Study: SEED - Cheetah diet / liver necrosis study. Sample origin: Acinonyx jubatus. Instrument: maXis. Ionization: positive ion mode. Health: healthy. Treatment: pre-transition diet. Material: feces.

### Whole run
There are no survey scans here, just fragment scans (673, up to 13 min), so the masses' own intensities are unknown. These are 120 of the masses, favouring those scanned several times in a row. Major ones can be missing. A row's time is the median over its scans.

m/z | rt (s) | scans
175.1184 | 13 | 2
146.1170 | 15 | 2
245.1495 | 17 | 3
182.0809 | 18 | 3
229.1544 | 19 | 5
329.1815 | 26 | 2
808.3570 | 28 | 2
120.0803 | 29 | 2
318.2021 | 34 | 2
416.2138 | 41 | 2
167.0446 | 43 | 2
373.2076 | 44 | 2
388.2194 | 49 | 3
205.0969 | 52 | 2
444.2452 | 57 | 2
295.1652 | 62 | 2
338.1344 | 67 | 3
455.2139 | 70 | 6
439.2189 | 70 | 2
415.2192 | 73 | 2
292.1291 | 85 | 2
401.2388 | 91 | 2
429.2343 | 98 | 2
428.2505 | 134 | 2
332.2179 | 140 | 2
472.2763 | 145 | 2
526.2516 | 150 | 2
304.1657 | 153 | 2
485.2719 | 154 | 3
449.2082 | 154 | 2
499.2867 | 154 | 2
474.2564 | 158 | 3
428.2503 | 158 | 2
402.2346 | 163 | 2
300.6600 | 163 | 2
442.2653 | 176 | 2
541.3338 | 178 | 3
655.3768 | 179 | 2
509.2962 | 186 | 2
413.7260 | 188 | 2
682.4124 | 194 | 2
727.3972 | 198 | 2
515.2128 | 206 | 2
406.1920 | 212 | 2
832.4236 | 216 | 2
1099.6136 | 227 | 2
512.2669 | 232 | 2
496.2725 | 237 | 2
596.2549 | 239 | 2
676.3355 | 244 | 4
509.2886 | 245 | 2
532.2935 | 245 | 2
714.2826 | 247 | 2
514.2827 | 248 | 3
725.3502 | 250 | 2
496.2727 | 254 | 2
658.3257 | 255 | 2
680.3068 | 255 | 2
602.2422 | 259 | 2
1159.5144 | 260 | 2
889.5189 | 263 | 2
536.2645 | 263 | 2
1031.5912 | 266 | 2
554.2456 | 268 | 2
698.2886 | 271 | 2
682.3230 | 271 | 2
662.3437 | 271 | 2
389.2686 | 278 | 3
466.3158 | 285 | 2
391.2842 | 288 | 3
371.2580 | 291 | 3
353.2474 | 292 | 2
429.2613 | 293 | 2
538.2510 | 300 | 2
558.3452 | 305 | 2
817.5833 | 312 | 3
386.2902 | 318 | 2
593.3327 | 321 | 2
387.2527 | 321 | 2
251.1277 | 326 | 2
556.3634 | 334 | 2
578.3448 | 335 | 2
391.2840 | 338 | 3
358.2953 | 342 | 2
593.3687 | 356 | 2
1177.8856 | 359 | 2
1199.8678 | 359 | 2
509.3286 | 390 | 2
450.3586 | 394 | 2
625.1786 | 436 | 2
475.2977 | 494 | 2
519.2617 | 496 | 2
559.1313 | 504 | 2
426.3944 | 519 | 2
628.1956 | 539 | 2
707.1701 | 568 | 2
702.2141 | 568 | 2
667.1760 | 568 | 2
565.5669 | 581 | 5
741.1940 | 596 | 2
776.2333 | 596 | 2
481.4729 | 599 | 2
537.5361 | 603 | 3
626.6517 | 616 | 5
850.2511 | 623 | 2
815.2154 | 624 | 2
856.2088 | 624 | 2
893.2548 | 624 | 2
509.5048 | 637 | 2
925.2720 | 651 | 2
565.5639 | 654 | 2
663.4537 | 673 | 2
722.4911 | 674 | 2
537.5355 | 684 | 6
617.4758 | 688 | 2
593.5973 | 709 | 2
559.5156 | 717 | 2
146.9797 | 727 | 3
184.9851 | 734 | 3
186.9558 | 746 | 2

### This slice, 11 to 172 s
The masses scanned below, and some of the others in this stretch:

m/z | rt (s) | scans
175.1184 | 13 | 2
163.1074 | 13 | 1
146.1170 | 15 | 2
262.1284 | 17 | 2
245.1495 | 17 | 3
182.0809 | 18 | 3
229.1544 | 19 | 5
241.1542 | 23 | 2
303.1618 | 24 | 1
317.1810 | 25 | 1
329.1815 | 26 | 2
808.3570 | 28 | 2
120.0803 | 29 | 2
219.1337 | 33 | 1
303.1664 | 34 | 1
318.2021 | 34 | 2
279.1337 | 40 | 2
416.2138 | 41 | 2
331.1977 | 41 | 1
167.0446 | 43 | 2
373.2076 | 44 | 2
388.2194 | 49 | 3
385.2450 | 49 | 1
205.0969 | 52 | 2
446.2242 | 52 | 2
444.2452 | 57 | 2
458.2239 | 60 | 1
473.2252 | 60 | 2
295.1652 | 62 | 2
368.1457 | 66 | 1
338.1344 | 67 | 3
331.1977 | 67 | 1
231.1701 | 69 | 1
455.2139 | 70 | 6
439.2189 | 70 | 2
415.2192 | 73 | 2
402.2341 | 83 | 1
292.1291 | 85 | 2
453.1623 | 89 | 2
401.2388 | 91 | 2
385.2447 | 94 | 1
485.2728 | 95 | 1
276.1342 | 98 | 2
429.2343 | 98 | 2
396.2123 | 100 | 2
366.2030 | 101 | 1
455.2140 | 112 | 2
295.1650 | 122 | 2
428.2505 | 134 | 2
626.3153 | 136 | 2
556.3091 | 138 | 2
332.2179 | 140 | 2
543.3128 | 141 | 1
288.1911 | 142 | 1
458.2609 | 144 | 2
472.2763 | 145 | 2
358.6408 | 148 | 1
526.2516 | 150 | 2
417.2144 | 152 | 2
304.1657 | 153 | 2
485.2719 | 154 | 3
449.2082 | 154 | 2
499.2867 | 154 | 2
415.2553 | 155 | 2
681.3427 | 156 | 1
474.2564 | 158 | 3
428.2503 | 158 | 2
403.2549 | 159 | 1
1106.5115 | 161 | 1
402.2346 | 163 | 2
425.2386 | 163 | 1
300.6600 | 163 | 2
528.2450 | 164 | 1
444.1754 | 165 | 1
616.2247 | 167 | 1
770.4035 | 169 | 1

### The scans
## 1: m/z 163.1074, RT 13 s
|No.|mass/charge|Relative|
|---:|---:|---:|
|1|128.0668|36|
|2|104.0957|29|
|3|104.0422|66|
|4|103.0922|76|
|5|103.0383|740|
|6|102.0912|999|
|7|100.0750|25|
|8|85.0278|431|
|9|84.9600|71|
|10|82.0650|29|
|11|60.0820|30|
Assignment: Ion C6H15N2O3+, likely [M+H]+ of C6H14N2O3; structure open.
Peak formulas, by exact mass:
  m/z 85.0278 C4H5O2+
  m/z 102.0912 C5H12NO+ (CH3NO2 lost)
  m/z 103.0383 C4H7O3+ (C2H8N2 lost)

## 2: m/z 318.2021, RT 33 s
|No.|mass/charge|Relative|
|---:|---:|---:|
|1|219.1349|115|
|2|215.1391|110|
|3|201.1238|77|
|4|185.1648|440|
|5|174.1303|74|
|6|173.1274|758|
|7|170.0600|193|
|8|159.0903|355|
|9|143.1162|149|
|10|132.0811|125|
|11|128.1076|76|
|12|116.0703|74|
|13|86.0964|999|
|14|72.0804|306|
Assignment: Ion C14H28N3O5+, likely [M+H]+ of C14H27N3O5; structure open.
Structure candidates for C14H27N3O5 [M+H]+, most likely first:
  Val-Leu-Ser, CC(C)CC(NC(=O)C(N)C(C)C)C(=O)NC(CO)C(=O)O 0.07
  Leu-Ser-Val, CC(C)CC(N)C(=O)NC(CO)C(=O)NC(C(=O)O)C(C)C 0.04
  Ser-Leu-Val, CC(C)CC(NC(=O)C(N)CO)C(=O)NC(C(=O)O)C(C)C 0.04
  Val-Ile-Ser, CCC(C)C(NC(=O)C(N)C(C)C)C(=O)NC(CO)C(=O)O 0.03
  something else 0.82
Peak formulas, by exact mass:
  m/z 72.0804 C4H10N+
  m/z 86.0964 C5H12N+
  m/z 116.0703 C5H10NO2+
  m/z 132.0811 C9H10N+
  m/z 159.0903 C10H11N2+
  m/z 170.0600 C11H8NO+
  m/z 173.1274 C8H17N2O2+
  m/z 185.1648 C10H21N2O+
  m/z 215.1391 C10H19N2O3+
  m/z 219.1349 C12H17N3O+•

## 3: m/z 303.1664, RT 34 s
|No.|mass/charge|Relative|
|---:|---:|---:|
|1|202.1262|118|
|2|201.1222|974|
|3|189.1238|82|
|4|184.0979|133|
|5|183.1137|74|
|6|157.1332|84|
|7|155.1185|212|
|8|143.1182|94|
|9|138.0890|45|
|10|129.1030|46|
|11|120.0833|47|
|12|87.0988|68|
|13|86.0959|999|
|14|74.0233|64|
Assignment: Best ion formula, uncertain: C12H23N4O5+. The call may need more than this one scan.
Structure candidates for C12H22N4O5 [M+H]+, most likely first:
  Gly-Val-Gln, CC(C)C(NC(=O)CN)C(=O)NC(CCC(N)=O)C(=O)O 0.21
  Val-Gly-Gln, CC(C)C(N)C(=O)NCC(=O)NC(CCC(N)=O)C(=O)O 0.03
  something else 0.76
Peak formulas, by exact mass:
  m/z 74.0233 C2H4NO2+
  m/z 86.0959 C5H12N+
  m/z 143.1182 C7H15N2O+
  m/z 157.1332 C8H17N2O+
  m/z 189.1238 C8H17N2O3+
  m/z 201.1222 C9H17N2O3+

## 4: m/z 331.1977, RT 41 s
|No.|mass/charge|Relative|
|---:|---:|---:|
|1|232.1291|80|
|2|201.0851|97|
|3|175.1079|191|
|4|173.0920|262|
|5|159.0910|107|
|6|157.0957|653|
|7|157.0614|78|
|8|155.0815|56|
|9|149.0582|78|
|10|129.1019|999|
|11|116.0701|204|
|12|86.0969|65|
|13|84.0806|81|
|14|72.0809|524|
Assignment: Best ion formula, uncertain: C14H27N4O5+. The call may need more than this one scan.
Peak formulas, by exact mass:
  m/z 72.0809 C4H10N+
  m/z 84.0806 C5H10N+
  m/z 86.0969 C5H12N+
  m/z 116.0701 C5H10NO2+
  m/z 129.1019 C6H13N2O+
  m/z 155.0815 C7H11N2O2+
  m/z 157.0957 C7H13N2O2+
  m/z 159.0910 C10H11N2+
  m/z 173.0920 C7H13N2O3+
  m/z 175.1079 C7H15N2O3+
  m/z 232.1291 C9H18N3O4+ (C5H9NO lost)

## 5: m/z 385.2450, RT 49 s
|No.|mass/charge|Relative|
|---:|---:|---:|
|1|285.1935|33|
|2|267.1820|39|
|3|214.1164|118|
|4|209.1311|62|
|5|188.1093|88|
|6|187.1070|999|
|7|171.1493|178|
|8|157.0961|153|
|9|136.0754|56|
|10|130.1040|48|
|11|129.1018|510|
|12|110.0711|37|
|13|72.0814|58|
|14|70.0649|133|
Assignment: Best ion formula, uncertain: C18H33N4O5+.
Structure candidates for C18H32N4O5 [M+H]+, most likely first:
  CC(NC(=O)C1CCCN1C(=O)C(NC(=O)C(N)C(C)C)C(C)C)C(=O)O (in silico) 0.11
  something else 0.89
Peak formulas, by exact mass:
  m/z 70.0649 C4H8N+
  m/z 72.0814 C4H10N+
  m/z 129.1018 C6H13N2O+
  m/z 136.0754 C8H10NO+
  m/z 157.0961 C7H13N2O2+
  m/z 171.1493 C9H19N2O+
  m/z 187.1070 C8H15N2O3+
  m/z 209.1311 C16H17+

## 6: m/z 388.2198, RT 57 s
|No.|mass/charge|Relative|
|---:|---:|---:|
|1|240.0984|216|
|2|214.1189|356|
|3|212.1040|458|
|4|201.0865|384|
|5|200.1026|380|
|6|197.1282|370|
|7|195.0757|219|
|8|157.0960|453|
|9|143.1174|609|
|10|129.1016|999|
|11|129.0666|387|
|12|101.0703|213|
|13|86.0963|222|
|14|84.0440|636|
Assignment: Best ion formula, uncertain: C16H30N5O6+. This scan alone may not settle the call.
Peak formulas, by exact mass:
  m/z 84.0440 C4H6NO+
  m/z 86.0963 C5H12N+
  m/z 101.0703 C4H9N2O+
  m/z 129.1016 C6H13N2O+
  m/z 143.1174 C7H15N2O+
  m/z 157.0960 C7H13N2O2+
  m/z 195.0757 C9H11N2O3+
  m/z 197.1282 C10H17N2O2+
  m/z 200.1026 C8H14N3O3+
  m/z 201.0865 C8H13N2O4+
  m/z 214.1189 C9H16N3O3+
  m/z 240.0984 C12H16O5+•

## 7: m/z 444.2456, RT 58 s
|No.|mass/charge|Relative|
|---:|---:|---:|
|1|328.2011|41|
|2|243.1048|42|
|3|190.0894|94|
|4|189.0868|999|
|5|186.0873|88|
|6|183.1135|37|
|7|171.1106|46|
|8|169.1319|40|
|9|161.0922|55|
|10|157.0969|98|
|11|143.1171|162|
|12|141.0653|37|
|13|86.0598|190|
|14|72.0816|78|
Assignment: Ion C19H34N5O7+, likely [M+H]+ of C19H33N5O7; structure open.
Structure candidates for C19H33N5O7 [M+H]+, most likely first:
  CC(C)C(N)C(=O)NCC(=O)NC(C(=O)N1CC(O)CC1C(=O)NCC(=O)O)C(C)C 0.13
  something else 0.87
Peak formulas, by exact mass:
  m/z 86.0598 C4H8NO+
  m/z 143.1171 C7H15N2O+
  m/z 157.0969 C7H13N2O2+
  m/z 161.0922 C6H13N2O3+
  m/z 186.0873 C7H12N3O3+
  m/z 189.0868 C7H13N2O4+

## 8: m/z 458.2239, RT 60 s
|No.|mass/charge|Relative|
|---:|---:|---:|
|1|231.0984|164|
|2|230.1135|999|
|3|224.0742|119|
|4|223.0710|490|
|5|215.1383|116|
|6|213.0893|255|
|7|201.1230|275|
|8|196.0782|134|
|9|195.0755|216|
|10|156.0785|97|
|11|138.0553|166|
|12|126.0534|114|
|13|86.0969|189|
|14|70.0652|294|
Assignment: By mass alone: 138.0553 C7H8NO2+, 86.0969 C5H12N+, 70.0652 C4H8N+. Commonly read as 86.0969 (leucine or isoleucine immonium), 70.0652 (proline immonium), though other structures fit.

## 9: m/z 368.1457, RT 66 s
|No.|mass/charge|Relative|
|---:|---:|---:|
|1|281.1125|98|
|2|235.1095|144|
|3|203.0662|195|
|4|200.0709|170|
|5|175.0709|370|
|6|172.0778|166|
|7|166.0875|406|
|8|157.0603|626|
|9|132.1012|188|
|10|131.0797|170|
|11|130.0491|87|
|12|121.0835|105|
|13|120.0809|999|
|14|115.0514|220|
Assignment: Likely Ser-Asp-Phe, NC(CO)C(=O)NC(CC(=O)O)C(=O)NC(Cc1ccccc1)C(=O)O or a close isomer (C16H21N3O7, [M+H]+).
Peak formulas, by exact mass:
  m/z 120.0809 C8H10N+
  m/z 130.0491 C5H8NO3+
  m/z 132.1012 C6H14NO2+
  m/z 157.0603 C6H9N2O3+
  m/z 175.0709 C6H11N2O4+
  m/z 200.0709 C12H10NO2+
  m/z 203.0662 C7H11N2O5+
  m/z 235.1095 C15H13N3+•
  m/z 281.1125 C13H17N2O5+ (C3H5NO2 lost)

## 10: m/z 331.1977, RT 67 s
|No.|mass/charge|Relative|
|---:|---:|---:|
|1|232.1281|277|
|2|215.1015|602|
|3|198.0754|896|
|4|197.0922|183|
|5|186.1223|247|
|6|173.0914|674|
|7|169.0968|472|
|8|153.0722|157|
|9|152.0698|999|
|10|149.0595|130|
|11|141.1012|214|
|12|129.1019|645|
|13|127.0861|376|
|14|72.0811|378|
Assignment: [M+H]+ of C14H26N4O5; a weak lead is Val-Asn-Val, CC(C)C(N)C(=O)NC(CC(N)=O)C(=O)NC(C(=O)O)C(C)C or something close to it. Class: Polypeptides.
Structure candidates for C14H26N4O5 [M+H]+, most likely first:
  Val-Asn-Val, CC(C)C(N)C(=O)NC(CC(N)=O)C(=O)NC(C(=O)O)C(C)C 0.27
  something else 0.73
Peak formulas, by exact mass:
  m/z 72.0811 C4H10N+
  m/z 127.0861 C6H11N2O+
  m/z 129.1019 C6H13N2O+
  m/z 141.1012 C7H13N2O+
  m/z 149.0595 C9H9O2+
  m/z 152.0698 C8H10NO2+
  m/z 169.0968 C8H13N2O2+
  m/z 173.0914 C7H13N2O3+
  m/z 186.1223 C8H16N3O2+
  m/z 197.0922 C9H13N2O3+
  m/z 198.0754 C9H12NO4+
  m/z 215.1015 C9H15N2O4+
  m/z 232.1281 C9H18N3O4+ (C5H9NO lost)

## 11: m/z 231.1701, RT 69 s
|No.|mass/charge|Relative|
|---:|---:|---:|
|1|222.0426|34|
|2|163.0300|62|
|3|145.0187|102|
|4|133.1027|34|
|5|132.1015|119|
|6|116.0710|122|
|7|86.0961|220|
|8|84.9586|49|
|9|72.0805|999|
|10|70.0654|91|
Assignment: Ion C11H23N2O3+, likely [M+H]+ of C11H22N2O3; structure open. Class: Carboxylic acids and derivatives.
Structure candidates for C11H22N2O3 [M+H]+, most likely first:
  Valylleucine, CC(C)CC(NC(=O)C(N)C(C)C)C(=O)O 0.08
  ValylIsoleucine, CCC(C)C(NC(=O)C(N)C(C)C)C(=O)O 0.05
  something else 0.87
Peak formulas, by exact mass:
  m/z 70.0654 C4H8N+
  m/z 72.0805 C4H10N+
  m/z 86.0961 C5H12N+
  m/z 116.0710 C5H10NO2+
  m/z 132.1015 C6H14NO2+ (C5H9NO lost)

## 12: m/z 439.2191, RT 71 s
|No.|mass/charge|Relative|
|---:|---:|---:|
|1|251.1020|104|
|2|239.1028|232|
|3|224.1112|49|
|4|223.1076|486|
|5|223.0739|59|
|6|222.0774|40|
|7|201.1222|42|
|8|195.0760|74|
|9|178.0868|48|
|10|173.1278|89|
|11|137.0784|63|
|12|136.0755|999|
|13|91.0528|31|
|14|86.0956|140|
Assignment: Ion C20H31N4O7+, likely [M+H]+ of C20H30N4O7; structure open. Class: Polypeptides.
Structure candidates for C20H30N4O7 [M+H]+, most likely first:
  CC(C)CC(N)C(=O)NC(CO)C(=O)NC(Cc1ccc(O)cc1)C(=O)NCC(=O)O (in silico) 0.11
  CCC(C)C(N)C(=O)NC(CO)C(=O)NC(Cc1ccc(O)cc1)C(=O)NCC(=O)O (in silico) 0.06
  something else 0.83
Peak formulas, by exact mass:
  m/z 86.0956 C5H12N+
  m/z 136.0755 C8H10NO+
  m/z 173.1278 C8H17N2O2+
  m/z 195.0760 C9H11N2O3+
  m/z 201.1222 C9H17N2O3+
  m/z 223.0739 C15H11O2+
  m/z 223.1076 C11H15N2O3+
  m/z 239.1028 C11H15N2O4+
  m/z 251.1020 C12H15N2O4+

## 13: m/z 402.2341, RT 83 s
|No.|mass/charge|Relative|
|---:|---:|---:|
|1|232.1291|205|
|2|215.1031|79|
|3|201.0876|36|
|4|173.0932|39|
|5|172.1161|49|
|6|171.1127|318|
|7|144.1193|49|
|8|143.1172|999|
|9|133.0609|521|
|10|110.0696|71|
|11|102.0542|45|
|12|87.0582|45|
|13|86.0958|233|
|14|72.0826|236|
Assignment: Ion C17H32N5O6+, likely [M+H]+ of C17H31N5O6; structure open.
Peak formulas, by exact mass:
  m/z 86.0958 C5H12N+
  m/z 102.0542 C4H8NO2+
  m/z 133.0609 C4H9N2O3+
  m/z 143.1172 C7H15N2O+
  m/z 171.1127 C8H15N2O2+
  m/z 232.1291 C9H18N3O4+

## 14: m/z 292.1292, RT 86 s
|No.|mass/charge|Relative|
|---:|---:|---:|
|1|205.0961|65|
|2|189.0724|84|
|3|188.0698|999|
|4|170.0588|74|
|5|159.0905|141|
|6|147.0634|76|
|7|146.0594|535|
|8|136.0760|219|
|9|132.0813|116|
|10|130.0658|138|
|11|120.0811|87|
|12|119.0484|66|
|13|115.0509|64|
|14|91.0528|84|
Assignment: The ion is C14H18N3O4+. Class: Carboxylic acids and derivatives.
Peak formulas, by exact mass:
  m/z 119.0484 C8H7O+
  m/z 120.0811 C8H10N+
  m/z 132.0813 C9H10N+
  m/z 136.0760 C8H10NO+
  m/z 146.0594 C9H8NO+
  m/z 159.0905 C10H11N2+
  m/z 170.0588 C11H8NO+
  m/z 188.0698 C11H10NO2+
  m/z 205.0961 C11H13N2O2+ (C3H5NO2 lost)

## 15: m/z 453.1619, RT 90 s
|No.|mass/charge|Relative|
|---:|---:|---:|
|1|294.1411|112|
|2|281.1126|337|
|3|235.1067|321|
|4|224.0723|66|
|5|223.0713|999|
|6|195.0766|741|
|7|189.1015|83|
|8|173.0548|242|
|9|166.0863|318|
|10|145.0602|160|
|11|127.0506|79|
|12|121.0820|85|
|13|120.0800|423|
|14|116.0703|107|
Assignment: Ion C19H25N4O9+, likely [M+H]+ of C19H24N4O9; structure open.
Structure candidates for C19H24N4O9 [M+H]+, most likely first:
  NC(CC(=O)O)C(=O)NCC(=O)NC(CC(=O)O)C(=O)NC(Cc1ccccc1)C(=O)O (in silico) 0.08
  NCC(=O)NC(CC(=O)O)C(=O)NC(CC(=O)O)C(=O)NC(Cc1ccccc1)C(=O)O (in silico) 0.07
  something else 0.85
Peak formulas, by exact mass:
  m/z 116.0703 C5H10NO2+
  m/z 120.0800 C8H10N+
  m/z 127.0506 C5H7N2O2+
  m/z 145.0602 C5H9N2O3+
  m/z 166.0863 C9H12NO2+
  m/z 173.0548 C6H9N2O4+
  m/z 189.1015 C11H13N2O+
  m/z 195.0766 C9H11N2O3+
  m/z 223.0713 C10H11N2O4+
  m/z 235.1067 C12H15N2O3+
  m/z 281.1126 C13H17N2O5+

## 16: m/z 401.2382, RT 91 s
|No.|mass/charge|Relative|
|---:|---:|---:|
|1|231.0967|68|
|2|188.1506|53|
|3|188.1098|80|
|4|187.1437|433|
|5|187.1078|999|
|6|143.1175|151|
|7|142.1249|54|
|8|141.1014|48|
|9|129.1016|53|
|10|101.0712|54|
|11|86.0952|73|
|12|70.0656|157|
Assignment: Ion C18H33N4O6+, likely [M+H]+ of C18H32N4O6; structure open. Class: Polypeptides.
Structure candidates for C18H32N4O6 [M+H]+, most likely first:
  CCC(C)C(NC(=O)C(N)C(C)O)C(=O)N1CCCC1C(=O)NC(C)C(=O)O (in silico) 0.08
  CC(C)CC(NC(=O)C(N)C(C)O)C(=O)N1CCCC1C(=O)NC(C)C(=O)O (in silico) 0.06
  something else 0.86
Peak formulas, by exact mass:
  m/z 70.0656 C4H8N+
  m/z 86.0952 C5H12N+
  m/z 101.0712 C4H9N2O+
  m/z 129.1016 C6H13N2O+
  m/z 141.1014 C7H13N2O+
  m/z 143.1175 C7H15N2O+
  m/z 187.1078 C8H15N2O3+
  m/z 187.1437 C9H19N2O2+
  m/z 231.0967 C9H15N2O5+

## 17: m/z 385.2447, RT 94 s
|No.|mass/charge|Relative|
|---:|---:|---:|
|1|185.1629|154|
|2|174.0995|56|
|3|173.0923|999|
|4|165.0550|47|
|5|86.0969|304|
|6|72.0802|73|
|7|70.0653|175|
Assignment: Ion C18H33N4O5+, likely [M+H]+ of C18H32N4O5; structure open.
Structure candidates for C18H32N4O5 [M+H]+, most likely first:
  CC(C)CC(NC(=O)C(N)C(C)C)C(=O)N1CCCC1C(=O)NCC(=O)O 0.11
  CCC(C)C(NC(=O)C(N)C(C)C)C(=O)N1CCCC1C(=O)NCC(=O)O (in silico) 0.04
  something else 0.85
Peak formulas, by exact mass:
  m/z 70.0653 C4H8N+
  m/z 72.0802 C4H10N+
  m/z 86.0969 C5H12N+
  m/z 165.0550 C9H9O3+
  m/z 173.0923 C7H13N2O3+

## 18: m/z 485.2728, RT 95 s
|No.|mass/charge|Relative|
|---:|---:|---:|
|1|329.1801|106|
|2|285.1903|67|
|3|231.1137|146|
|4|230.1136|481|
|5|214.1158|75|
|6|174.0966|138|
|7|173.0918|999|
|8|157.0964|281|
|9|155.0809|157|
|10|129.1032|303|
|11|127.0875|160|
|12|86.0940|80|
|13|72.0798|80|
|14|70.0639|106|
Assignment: Ion C21H37N6O7+, likely [M+H]+ of C21H36N6O7; structure open. Class: Polypeptides.
Structure candidates for C21H36N6O7 [M+H]+, most likely first:
  CC(C)C(NC(=O)CN)C(=O)NC(C(=O)NCC(=O)N1CCCC1C(=O)NCC(=O)O)C(C)C (in silico) 0.11
  something else 0.89
Peak formulas, by exact mass:
  m/z 72.0798 C4H10N+
  m/z 155.0809 C7H11N2O2+
  m/z 157.0964 C7H13N2O2+
  m/z 173.0918 C7H13N2O3+
  m/z 230.1136 C9H16N3O4+
  m/z 285.1903 C13H25N4O3+
  m/z 329.1801 C14H25N4O5+

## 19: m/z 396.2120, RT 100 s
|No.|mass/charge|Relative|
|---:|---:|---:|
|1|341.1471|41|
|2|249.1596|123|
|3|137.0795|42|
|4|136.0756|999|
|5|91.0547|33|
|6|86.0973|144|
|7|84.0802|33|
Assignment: [M+H]+ of C19H29N3O6; a weak lead is Tyr-Leu-Thr, CC(C)CC(NC(=O)C(N)Cc1ccc(O)cc1)C(=O)NC(C(=O)O)C(C)O or something close to it.
Peak formulas, by exact mass:
  m/z 136.0756 C8H10NO+
  m/z 249.1596 C14H21N2O2+

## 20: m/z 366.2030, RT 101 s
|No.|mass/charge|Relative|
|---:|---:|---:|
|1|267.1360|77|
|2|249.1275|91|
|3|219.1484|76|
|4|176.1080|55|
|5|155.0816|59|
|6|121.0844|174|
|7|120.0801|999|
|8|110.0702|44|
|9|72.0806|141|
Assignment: [M+H]+ of C18H27N3O5; a weak lead is Thr-Phe-Val, CC(C)C(NC(=O)C(Cc1ccccc1)NC(=O)C(N)C(C)O)C(=O)O or something close to it.
Peak formulas, by exact mass:
  m/z 72.0806 C4H10N+
  m/z 110.0702 C5H8N3+
  m/z 120.0801 C8H10N+
  m/z 155.0816 C7H11N2O2+
  m/z 219.1484 C13H19N2O+

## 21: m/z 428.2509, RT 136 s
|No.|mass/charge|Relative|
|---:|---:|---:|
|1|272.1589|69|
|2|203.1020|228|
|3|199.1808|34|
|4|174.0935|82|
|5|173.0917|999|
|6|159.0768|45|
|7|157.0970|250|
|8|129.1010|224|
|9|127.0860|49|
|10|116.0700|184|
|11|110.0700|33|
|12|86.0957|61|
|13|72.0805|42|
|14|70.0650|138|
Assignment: Ion C19H34N5O6+, likely [M+H]+ of C19H33N5O6; structure open. Class: Polypeptides.
Structure candidates for C19H33N5O6 [M+H]+, most likely first:
  CC(C)C(NC(=O)CN)C(=O)NC(C(=O)NCC(=O)N1CCCC1C(=O)O)C(C)C (in silico) 0.17
  CC(C)C(N)C(=O)NCC(=O)NC(C(=O)NCC(=O)N1CCCC1C(=O)O)C(C)C (in silico) 0.05
  something else 0.78
Peak formulas, by exact mass:
  m/z 70.0650 C4H8N+
  m/z 72.0805 C4H10N+
  m/z 86.0957 C5H12N+
  m/z 116.0700 C5H10NO2+
  m/z 127.0860 C6H11N2O+
  m/z 129.1010 C6H13N2O+
  m/z 157.0970 C7H13N2O2+
  m/z 159.0768 C6H11N2O3+
  m/z 173.0917 C7H13N2O3+
  m/z 203.1020 C8H15N2O4+
  m/z 272.1589 C12H22N3O4+

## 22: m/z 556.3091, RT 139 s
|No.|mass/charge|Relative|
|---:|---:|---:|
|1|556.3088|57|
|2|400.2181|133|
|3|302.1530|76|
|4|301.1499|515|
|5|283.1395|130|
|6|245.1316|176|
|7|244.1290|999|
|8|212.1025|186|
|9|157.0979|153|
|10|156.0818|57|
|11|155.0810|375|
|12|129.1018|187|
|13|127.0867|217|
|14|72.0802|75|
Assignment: Ion C24H42N7O8+, likely [M+H]+ of C24H41N7O8; structure open. Class: Polypeptides.
Peak formulas, by exact mass:
  m/z 72.0802 C4H10N+
  m/z 127.0867 C6H11N2O+
  m/z 129.1018 C6H13N2O+
  m/z 155.0810 C7H11N2O2+
  m/z 212.1025 C9H14N3O3+
  m/z 283.1395 C12H19N4O4+
  m/z 301.1499 C12H21N4O5+
  m/z 400.2181 C17H30N5O6+
  m/z 556.3088 precursor

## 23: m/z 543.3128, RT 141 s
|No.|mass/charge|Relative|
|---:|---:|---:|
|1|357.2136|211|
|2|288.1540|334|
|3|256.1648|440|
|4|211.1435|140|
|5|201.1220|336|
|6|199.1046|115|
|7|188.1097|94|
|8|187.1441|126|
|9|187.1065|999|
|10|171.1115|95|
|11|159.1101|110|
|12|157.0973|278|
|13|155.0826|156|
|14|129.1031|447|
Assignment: Ion C24H43N6O8+, likely [M+H]+ of C24H42N6O8; structure open. Class: Polypeptides.
Peak formulas, by exact mass:
  m/z 157.0973 C7H13N2O2+
  m/z 171.1115 C8H15N2O2+
  m/z 187.1065 C8H15N2O3+
  m/z 187.1441 C9H19N2O2+
  m/z 201.1220 C9H17N2O3+
  m/z 211.1435 C11H19N2O2+
  m/z 256.1648 C12H22N3O3+
  m/z 288.1540 C12H22N3O5+

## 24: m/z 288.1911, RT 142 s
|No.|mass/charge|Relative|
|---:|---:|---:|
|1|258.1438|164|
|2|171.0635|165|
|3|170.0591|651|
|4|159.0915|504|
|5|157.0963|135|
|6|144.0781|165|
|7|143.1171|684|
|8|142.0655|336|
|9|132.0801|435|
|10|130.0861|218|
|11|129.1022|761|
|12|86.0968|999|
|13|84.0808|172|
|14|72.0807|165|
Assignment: Formula candidates: C13H26N3O4+, score 0.20. By mass alone: 130.0861 C6H12NO2+, 129.1022 C6H13N2O+, 86.0968 C5H12N+, 84.0808 C5H10N+, 72.0807 C4H10N+. Commonly read as 86.0968 (leucine or isoleucine immonium), 84.0808 (lysine or pipecolate immonium), though other structures fit.

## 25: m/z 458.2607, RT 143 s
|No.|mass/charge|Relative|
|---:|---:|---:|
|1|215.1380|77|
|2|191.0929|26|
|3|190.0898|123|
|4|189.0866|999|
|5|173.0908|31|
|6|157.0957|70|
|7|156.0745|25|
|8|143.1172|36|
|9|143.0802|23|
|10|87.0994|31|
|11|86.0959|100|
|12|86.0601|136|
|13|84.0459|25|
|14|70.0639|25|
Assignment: The ion is C20H36N5O7+. Class: Carboxylic acids and derivatives.
Peak formulas, by exact mass:
  m/z 86.0601 C4H8NO+
  m/z 86.0959 C5H12N+
  m/z 189.0866 C7H13N2O4+
  m/z 215.1380 C10H19N2O3+

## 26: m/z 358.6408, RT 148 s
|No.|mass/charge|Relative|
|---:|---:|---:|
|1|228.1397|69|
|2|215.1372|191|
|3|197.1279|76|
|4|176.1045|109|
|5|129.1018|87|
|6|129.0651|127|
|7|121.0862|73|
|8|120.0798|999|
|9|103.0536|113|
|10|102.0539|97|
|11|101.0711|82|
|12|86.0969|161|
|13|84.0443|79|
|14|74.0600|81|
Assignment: By mass alone: 129.1018 C6H13N2O+, 129.0651 C5H9N2O2+, 121.0862 C5H13O3+, 120.0798 C8H10N+, 103.0536 C8H7+, 102.0539 C4H8NO2+, 101.0711 C4H9N2O+, 86.0969 C5H12N+, 84.0443 C4H6NO+, 74.0600 C3H8NO+. Commonly read as 120.0798 (phenylalanine immonium), 86.0969 (leucine or isoleucine immonium), though other structures fit.

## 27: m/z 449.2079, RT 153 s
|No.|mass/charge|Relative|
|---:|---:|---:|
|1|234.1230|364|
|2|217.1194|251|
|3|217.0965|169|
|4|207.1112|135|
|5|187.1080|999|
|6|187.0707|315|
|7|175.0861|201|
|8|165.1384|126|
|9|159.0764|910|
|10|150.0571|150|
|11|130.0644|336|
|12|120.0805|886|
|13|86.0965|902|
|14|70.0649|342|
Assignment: Ion C18H33N4O7S+, likely [M+H]+ of C18H32N4O7S; structure open. This scan alone may not settle the call.
Peak formulas, by exact mass:
  m/z 70.0649 C4H8N+
  m/z 86.0965 C5H12N+
  m/z 120.0805 C8H10N+
  m/z 130.0644 C9H8N+
  m/z 150.0571 C5H12NO2S+
  m/z 159.0764 C6H11N2O3+
  m/z 165.1384 C10H17N2+
  m/z 175.0861 C10H11N2O+
  m/z 187.0707 C7H11N2O4+
  m/z 187.1080 C8H15N2O3+
  m/z 207.1112 C11H15N2O2+
  m/z 217.0965 C12H13N2O2+
  m/z 217.1194 C12H15N3O+•
  m/z 234.1230 C12H16N3O2+

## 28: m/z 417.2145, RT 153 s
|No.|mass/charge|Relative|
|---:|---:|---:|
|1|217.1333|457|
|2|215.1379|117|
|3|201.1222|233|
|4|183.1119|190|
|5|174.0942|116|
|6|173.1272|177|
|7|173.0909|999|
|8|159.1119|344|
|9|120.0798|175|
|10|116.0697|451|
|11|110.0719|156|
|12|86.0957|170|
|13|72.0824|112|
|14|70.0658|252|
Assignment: Best ion formula, uncertain: C21H29N4O5+.
Structure candidates for C21H28N4O5 [M+H]+, most likely first:
  O=C(O)CNC(=O)C1CCCN1C(=O)C(Cc1ccccc1)NC(=O)C1CCCN1 0.12
  O=C(NC(Cc1ccccc1)C(=O)NCC(=O)N1CCCC1C(=O)O)C1CCCN1 (in silico) 0.09
  NC(Cc1ccccc1)C(=O)N1CCCC1C(=O)NCC(=O)N1CCCC1C(=O)O 0.04
  something else 0.75
Peak formulas, by exact mass:
  m/z 70.0658 C4H8N+
  m/z 86.0957 C5H12N+
  m/z 116.0697 C5H10NO2+
  m/z 120.0798 C8H10N+
  m/z 159.1119 C7H15N2O2+
  m/z 173.0909 C7H13N2O3+
  m/z 173.1272 C8H17N2O2+
  m/z 183.1119 C9H15N2O2+
  m/z 201.1222 C9H17N2O3+
  m/z 215.1379 C10H19N2O3+
  m/z 217.1333 C13H17N2O+

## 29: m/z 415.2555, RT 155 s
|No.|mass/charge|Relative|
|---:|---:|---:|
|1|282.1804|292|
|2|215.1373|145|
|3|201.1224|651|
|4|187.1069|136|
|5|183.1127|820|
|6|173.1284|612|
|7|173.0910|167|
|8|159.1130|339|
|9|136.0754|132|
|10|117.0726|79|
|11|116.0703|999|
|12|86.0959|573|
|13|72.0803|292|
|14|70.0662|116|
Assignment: Ion C19H35N4O6+, likely [M+H]+ of C19H34N4O6; structure open.
Structure candidates for C19H34N4O6 [M+H]+, most likely first:
  CC(C)CC(N)C(=O)NC(CO)C(=O)NC(C(=O)N1CCCC1C(=O)O)C(C)C (in silico) 0.09
  CCC(C)C(N)C(=O)NC(CO)C(=O)NC(C(=O)N1CCCC1C(=O)O)C(C)C (in silico) 0.05
  something else 0.86
Peak formulas, by exact mass:
  m/z 72.0803 C4H10N+
  m/z 86.0959 C5H12N+
  m/z 116.0703 C5H10NO2+
  m/z 136.0754 C8H10NO+
  m/z 159.1130 C7H15N2O2+
  m/z 173.0910 C7H13N2O3+
  m/z 173.1284 C8H17N2O2+
  m/z 183.1127 C9H15N2O2+
  m/z 187.1069 C8H15N2O3+
  m/z 201.1224 C9H17N2O3+
  m/z 215.1373 C10H19N2O3+
  m/z 282.1804 C14H24N3O3+

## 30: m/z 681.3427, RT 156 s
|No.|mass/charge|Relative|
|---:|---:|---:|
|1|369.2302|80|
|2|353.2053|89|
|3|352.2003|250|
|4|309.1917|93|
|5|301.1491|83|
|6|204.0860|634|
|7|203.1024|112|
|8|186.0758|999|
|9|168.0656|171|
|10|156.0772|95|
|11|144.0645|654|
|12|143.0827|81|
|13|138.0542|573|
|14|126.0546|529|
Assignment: By mass alone: 168.0656 C8H10NO3+, 144.0645 C6H10NO3+, 126.0546 C6H8NO2+.

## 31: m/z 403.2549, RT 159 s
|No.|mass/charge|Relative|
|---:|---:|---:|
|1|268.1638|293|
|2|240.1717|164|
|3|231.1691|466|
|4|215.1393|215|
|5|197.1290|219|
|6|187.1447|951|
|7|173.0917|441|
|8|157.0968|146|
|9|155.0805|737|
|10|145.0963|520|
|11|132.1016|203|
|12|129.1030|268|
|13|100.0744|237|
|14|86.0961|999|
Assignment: Ion C18H35N4O6+, likely [M+H]+ of C18H34N4O6; structure open.
Peak formulas, by exact mass:
  m/z 86.0961 C5H12N+
  m/z 132.1016 C6H14NO2+
  m/z 145.0963 C6H13N2O2+
  m/z 155.0805 C7H11N2O2+
  m/z 157.0968 C7H13N2O2+
  m/z 173.0917 C7H13N2O3+
  m/z 215.1393 C10H19N2O3+
  m/z 231.1691 C11H23N2O3+
  m/z 268.1638 C13H22N3O3+

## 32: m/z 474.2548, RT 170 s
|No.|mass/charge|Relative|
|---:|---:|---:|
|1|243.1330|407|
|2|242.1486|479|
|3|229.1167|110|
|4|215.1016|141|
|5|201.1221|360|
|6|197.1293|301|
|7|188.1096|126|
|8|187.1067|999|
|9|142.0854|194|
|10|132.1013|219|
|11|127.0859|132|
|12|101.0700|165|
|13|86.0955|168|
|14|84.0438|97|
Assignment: The ion is C20H36N5O8+.
Peak formulas, by exact mass:
  m/z 84.0438 C4H6NO+
  m/z 86.0955 C5H12N+
  m/z 101.0700 C4H9N2O+
  m/z 127.0859 C6H11N2O+
  m/z 132.1013 C6H14NO2+
  m/z 142.0854 C7H12NO2+
  m/z 187.1067 C8H15N2O3+
  m/z 201.1221 C9H17N2O3+
  m/z 215.1016 C9H15N2O4+
  m/z 229.1167 C10H17N2O4+
  m/z 242.1486 C11H20N3O3+
  m/z 243.1330 C11H19N2O4+

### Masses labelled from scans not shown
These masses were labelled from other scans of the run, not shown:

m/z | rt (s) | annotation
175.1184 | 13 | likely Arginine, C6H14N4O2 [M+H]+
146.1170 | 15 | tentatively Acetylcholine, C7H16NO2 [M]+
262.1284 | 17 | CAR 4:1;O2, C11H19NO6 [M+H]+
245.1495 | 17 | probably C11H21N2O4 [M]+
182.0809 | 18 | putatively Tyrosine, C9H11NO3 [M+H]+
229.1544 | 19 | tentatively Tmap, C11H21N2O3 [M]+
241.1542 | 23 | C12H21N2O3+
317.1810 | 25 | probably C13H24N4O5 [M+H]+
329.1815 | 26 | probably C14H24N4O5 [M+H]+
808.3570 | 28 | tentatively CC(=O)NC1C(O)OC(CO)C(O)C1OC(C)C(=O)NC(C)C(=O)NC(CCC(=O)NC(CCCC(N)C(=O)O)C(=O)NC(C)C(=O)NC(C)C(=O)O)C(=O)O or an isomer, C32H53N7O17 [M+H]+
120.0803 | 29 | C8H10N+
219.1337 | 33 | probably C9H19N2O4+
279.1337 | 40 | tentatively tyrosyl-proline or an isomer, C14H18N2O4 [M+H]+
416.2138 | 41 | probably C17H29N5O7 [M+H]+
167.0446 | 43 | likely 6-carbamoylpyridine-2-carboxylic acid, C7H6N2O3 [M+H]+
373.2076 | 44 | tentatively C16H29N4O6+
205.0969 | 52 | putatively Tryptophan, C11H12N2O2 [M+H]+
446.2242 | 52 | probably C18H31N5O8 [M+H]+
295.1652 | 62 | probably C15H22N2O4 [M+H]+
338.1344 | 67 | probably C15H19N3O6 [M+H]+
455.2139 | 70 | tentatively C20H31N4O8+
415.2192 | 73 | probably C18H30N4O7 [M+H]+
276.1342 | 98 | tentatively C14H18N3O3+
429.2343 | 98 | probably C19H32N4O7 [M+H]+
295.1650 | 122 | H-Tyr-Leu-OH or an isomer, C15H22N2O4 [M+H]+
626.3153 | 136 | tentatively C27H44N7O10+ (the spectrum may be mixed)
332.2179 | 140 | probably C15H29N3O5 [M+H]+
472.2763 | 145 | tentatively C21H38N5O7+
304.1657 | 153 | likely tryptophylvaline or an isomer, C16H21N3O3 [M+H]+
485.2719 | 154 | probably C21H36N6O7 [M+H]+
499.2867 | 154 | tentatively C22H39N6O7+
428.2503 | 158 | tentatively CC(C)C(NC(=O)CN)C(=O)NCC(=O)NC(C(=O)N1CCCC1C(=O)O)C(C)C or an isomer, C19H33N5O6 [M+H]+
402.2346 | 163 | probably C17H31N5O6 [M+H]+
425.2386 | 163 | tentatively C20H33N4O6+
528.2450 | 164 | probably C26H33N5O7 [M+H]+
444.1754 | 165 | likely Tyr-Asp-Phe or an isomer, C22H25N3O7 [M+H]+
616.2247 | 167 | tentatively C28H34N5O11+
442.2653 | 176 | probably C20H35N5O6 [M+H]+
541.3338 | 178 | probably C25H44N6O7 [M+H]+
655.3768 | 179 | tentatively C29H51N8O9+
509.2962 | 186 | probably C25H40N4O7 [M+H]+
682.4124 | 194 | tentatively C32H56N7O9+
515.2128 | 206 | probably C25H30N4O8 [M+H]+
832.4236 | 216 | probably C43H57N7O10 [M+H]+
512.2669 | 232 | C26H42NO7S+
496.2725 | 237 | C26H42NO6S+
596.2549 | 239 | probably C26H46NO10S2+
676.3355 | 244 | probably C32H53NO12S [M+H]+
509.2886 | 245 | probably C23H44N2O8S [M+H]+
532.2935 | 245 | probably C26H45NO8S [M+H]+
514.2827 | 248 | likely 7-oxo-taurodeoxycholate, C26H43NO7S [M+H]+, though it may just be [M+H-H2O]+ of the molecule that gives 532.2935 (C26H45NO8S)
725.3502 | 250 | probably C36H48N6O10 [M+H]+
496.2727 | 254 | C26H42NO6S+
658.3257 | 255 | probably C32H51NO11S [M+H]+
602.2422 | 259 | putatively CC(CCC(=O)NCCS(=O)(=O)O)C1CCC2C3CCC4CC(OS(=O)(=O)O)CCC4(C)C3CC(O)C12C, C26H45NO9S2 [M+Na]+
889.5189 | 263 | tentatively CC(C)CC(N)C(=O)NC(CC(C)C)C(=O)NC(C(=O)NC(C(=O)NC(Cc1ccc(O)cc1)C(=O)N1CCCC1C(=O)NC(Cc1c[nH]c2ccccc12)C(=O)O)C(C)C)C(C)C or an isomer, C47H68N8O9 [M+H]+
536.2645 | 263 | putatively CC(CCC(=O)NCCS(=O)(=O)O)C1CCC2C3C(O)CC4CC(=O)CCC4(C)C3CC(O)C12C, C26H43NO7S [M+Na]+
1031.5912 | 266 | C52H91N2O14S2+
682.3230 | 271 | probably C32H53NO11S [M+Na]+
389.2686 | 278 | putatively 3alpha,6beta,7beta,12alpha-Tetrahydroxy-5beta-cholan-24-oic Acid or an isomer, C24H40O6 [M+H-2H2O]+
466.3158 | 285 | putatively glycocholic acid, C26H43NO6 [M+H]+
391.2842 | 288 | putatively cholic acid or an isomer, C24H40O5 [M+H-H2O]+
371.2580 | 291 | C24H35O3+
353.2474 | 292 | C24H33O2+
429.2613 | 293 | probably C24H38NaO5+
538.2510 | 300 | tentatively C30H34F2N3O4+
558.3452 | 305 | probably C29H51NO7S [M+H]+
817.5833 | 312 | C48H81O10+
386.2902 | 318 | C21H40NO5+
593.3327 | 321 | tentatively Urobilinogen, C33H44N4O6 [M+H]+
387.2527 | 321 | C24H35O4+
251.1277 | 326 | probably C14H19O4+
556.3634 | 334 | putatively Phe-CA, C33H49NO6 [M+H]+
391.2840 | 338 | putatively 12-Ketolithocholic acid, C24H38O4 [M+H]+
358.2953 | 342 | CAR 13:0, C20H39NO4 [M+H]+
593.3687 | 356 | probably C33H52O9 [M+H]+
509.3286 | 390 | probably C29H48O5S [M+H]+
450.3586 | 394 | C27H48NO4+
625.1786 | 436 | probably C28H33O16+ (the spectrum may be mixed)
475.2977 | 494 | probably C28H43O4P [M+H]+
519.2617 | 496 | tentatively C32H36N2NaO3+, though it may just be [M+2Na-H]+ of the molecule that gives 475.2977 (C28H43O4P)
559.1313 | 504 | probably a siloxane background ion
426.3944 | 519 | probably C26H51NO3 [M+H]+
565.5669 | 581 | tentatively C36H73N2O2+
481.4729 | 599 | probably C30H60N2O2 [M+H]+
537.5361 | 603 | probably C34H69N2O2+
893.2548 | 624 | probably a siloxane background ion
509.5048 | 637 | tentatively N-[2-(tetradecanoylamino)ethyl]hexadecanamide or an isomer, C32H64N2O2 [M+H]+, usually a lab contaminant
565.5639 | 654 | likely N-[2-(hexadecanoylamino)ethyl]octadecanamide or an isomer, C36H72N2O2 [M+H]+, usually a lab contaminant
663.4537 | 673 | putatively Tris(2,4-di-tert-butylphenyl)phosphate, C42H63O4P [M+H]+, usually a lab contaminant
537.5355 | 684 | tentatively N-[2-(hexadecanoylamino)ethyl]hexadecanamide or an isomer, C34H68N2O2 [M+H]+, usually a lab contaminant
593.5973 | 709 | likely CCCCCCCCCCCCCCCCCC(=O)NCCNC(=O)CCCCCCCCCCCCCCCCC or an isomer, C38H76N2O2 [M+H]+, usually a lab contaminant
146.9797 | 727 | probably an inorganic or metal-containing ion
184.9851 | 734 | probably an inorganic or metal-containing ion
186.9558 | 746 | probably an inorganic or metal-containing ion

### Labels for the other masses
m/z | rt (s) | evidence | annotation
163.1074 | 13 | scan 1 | probably C6H14N2O3 [M+H]+
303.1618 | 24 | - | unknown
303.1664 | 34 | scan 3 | tentatively C12H23N4O5+
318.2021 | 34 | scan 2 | probably C14H27N3O5 [M+H]+
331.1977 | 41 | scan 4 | tentatively C14H27N4O5+
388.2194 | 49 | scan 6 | tentatively C16H30N5O6+
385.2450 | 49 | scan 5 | tentatively C18H33N4O5+
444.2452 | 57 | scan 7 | probably C19H33N5O7 [M+H]+
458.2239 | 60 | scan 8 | unknown
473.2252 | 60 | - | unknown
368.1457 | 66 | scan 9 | likely Ser-Asp-Phe or an isomer, C16H21N3O7 [M+H]+
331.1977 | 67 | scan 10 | tentatively Val-Asn-Val or an isomer, C14H26N4O5 [M+H]+
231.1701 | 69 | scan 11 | probably C11H22N2O3 [M+H]+
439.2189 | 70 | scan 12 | probably C20H30N4O7 [M+H]+
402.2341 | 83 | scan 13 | probably C17H31N5O6 [M+H]+
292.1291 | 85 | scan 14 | C14H18N3O4+
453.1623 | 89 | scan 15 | probably C19H24N4O9 [M+H]+
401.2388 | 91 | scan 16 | probably C18H32N4O6 [M+H]+
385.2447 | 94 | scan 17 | probably C18H32N4O5 [M+H]+
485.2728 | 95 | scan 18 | probably C21H36N6O7 [M+H]+
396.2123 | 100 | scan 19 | tentatively Tyr-Leu-Thr or an isomer, C19H29N3O6 [M+H]+
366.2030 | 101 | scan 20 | tentatively Thr-Phe-Val or an isomer, C18H27N3O5 [M+H]+
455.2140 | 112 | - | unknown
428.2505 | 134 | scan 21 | probably C19H33N5O6 [M+H]+
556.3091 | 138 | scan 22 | probably C24H41N7O8 [M+H]+
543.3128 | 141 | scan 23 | probably C24H42N6O8 [M+H]+
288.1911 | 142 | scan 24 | unknown
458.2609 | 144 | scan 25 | C20H36N5O7+
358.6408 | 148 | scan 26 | unknown
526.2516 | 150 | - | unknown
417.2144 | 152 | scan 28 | tentatively C21H29N4O5+
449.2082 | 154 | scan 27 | probably C18H32N4O7S [M+H]+
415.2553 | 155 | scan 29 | probably C19H34N4O6 [M+H]+
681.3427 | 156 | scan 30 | unknown
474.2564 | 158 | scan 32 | C20H36N5O8+
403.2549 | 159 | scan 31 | probably C18H34N4O6 [M+H]+
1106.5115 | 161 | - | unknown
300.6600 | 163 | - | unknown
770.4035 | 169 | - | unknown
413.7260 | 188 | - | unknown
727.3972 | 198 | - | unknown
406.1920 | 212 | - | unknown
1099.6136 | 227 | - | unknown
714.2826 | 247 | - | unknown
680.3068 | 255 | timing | probably [M+Na]+ of the molecule that gives 658.3257 (C32H51NO11S)
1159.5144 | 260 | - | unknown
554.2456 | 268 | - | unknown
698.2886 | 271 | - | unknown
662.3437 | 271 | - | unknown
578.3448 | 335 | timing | probably [M+Na]+ of the molecule that gives 556.3634 (putatively Phe-CA)
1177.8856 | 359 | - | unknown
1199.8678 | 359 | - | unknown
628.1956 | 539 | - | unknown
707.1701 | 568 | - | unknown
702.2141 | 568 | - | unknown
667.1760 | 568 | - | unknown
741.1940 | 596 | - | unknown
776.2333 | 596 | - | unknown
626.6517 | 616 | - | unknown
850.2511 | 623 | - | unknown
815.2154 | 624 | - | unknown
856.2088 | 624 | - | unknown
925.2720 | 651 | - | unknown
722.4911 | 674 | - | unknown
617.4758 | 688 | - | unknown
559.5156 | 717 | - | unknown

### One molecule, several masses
- At 255 s, 2 masses probably come from one molecule, C32H51NO11S: 658.3257 [M+H]+ and 680.3068 [M+Na]+.
- At 334 s, 2 masses probably come from one molecule, putatively Phe-CA (C33H49NO6): 556.3634 [M+H]+ and 578.3448 [M+Na]+.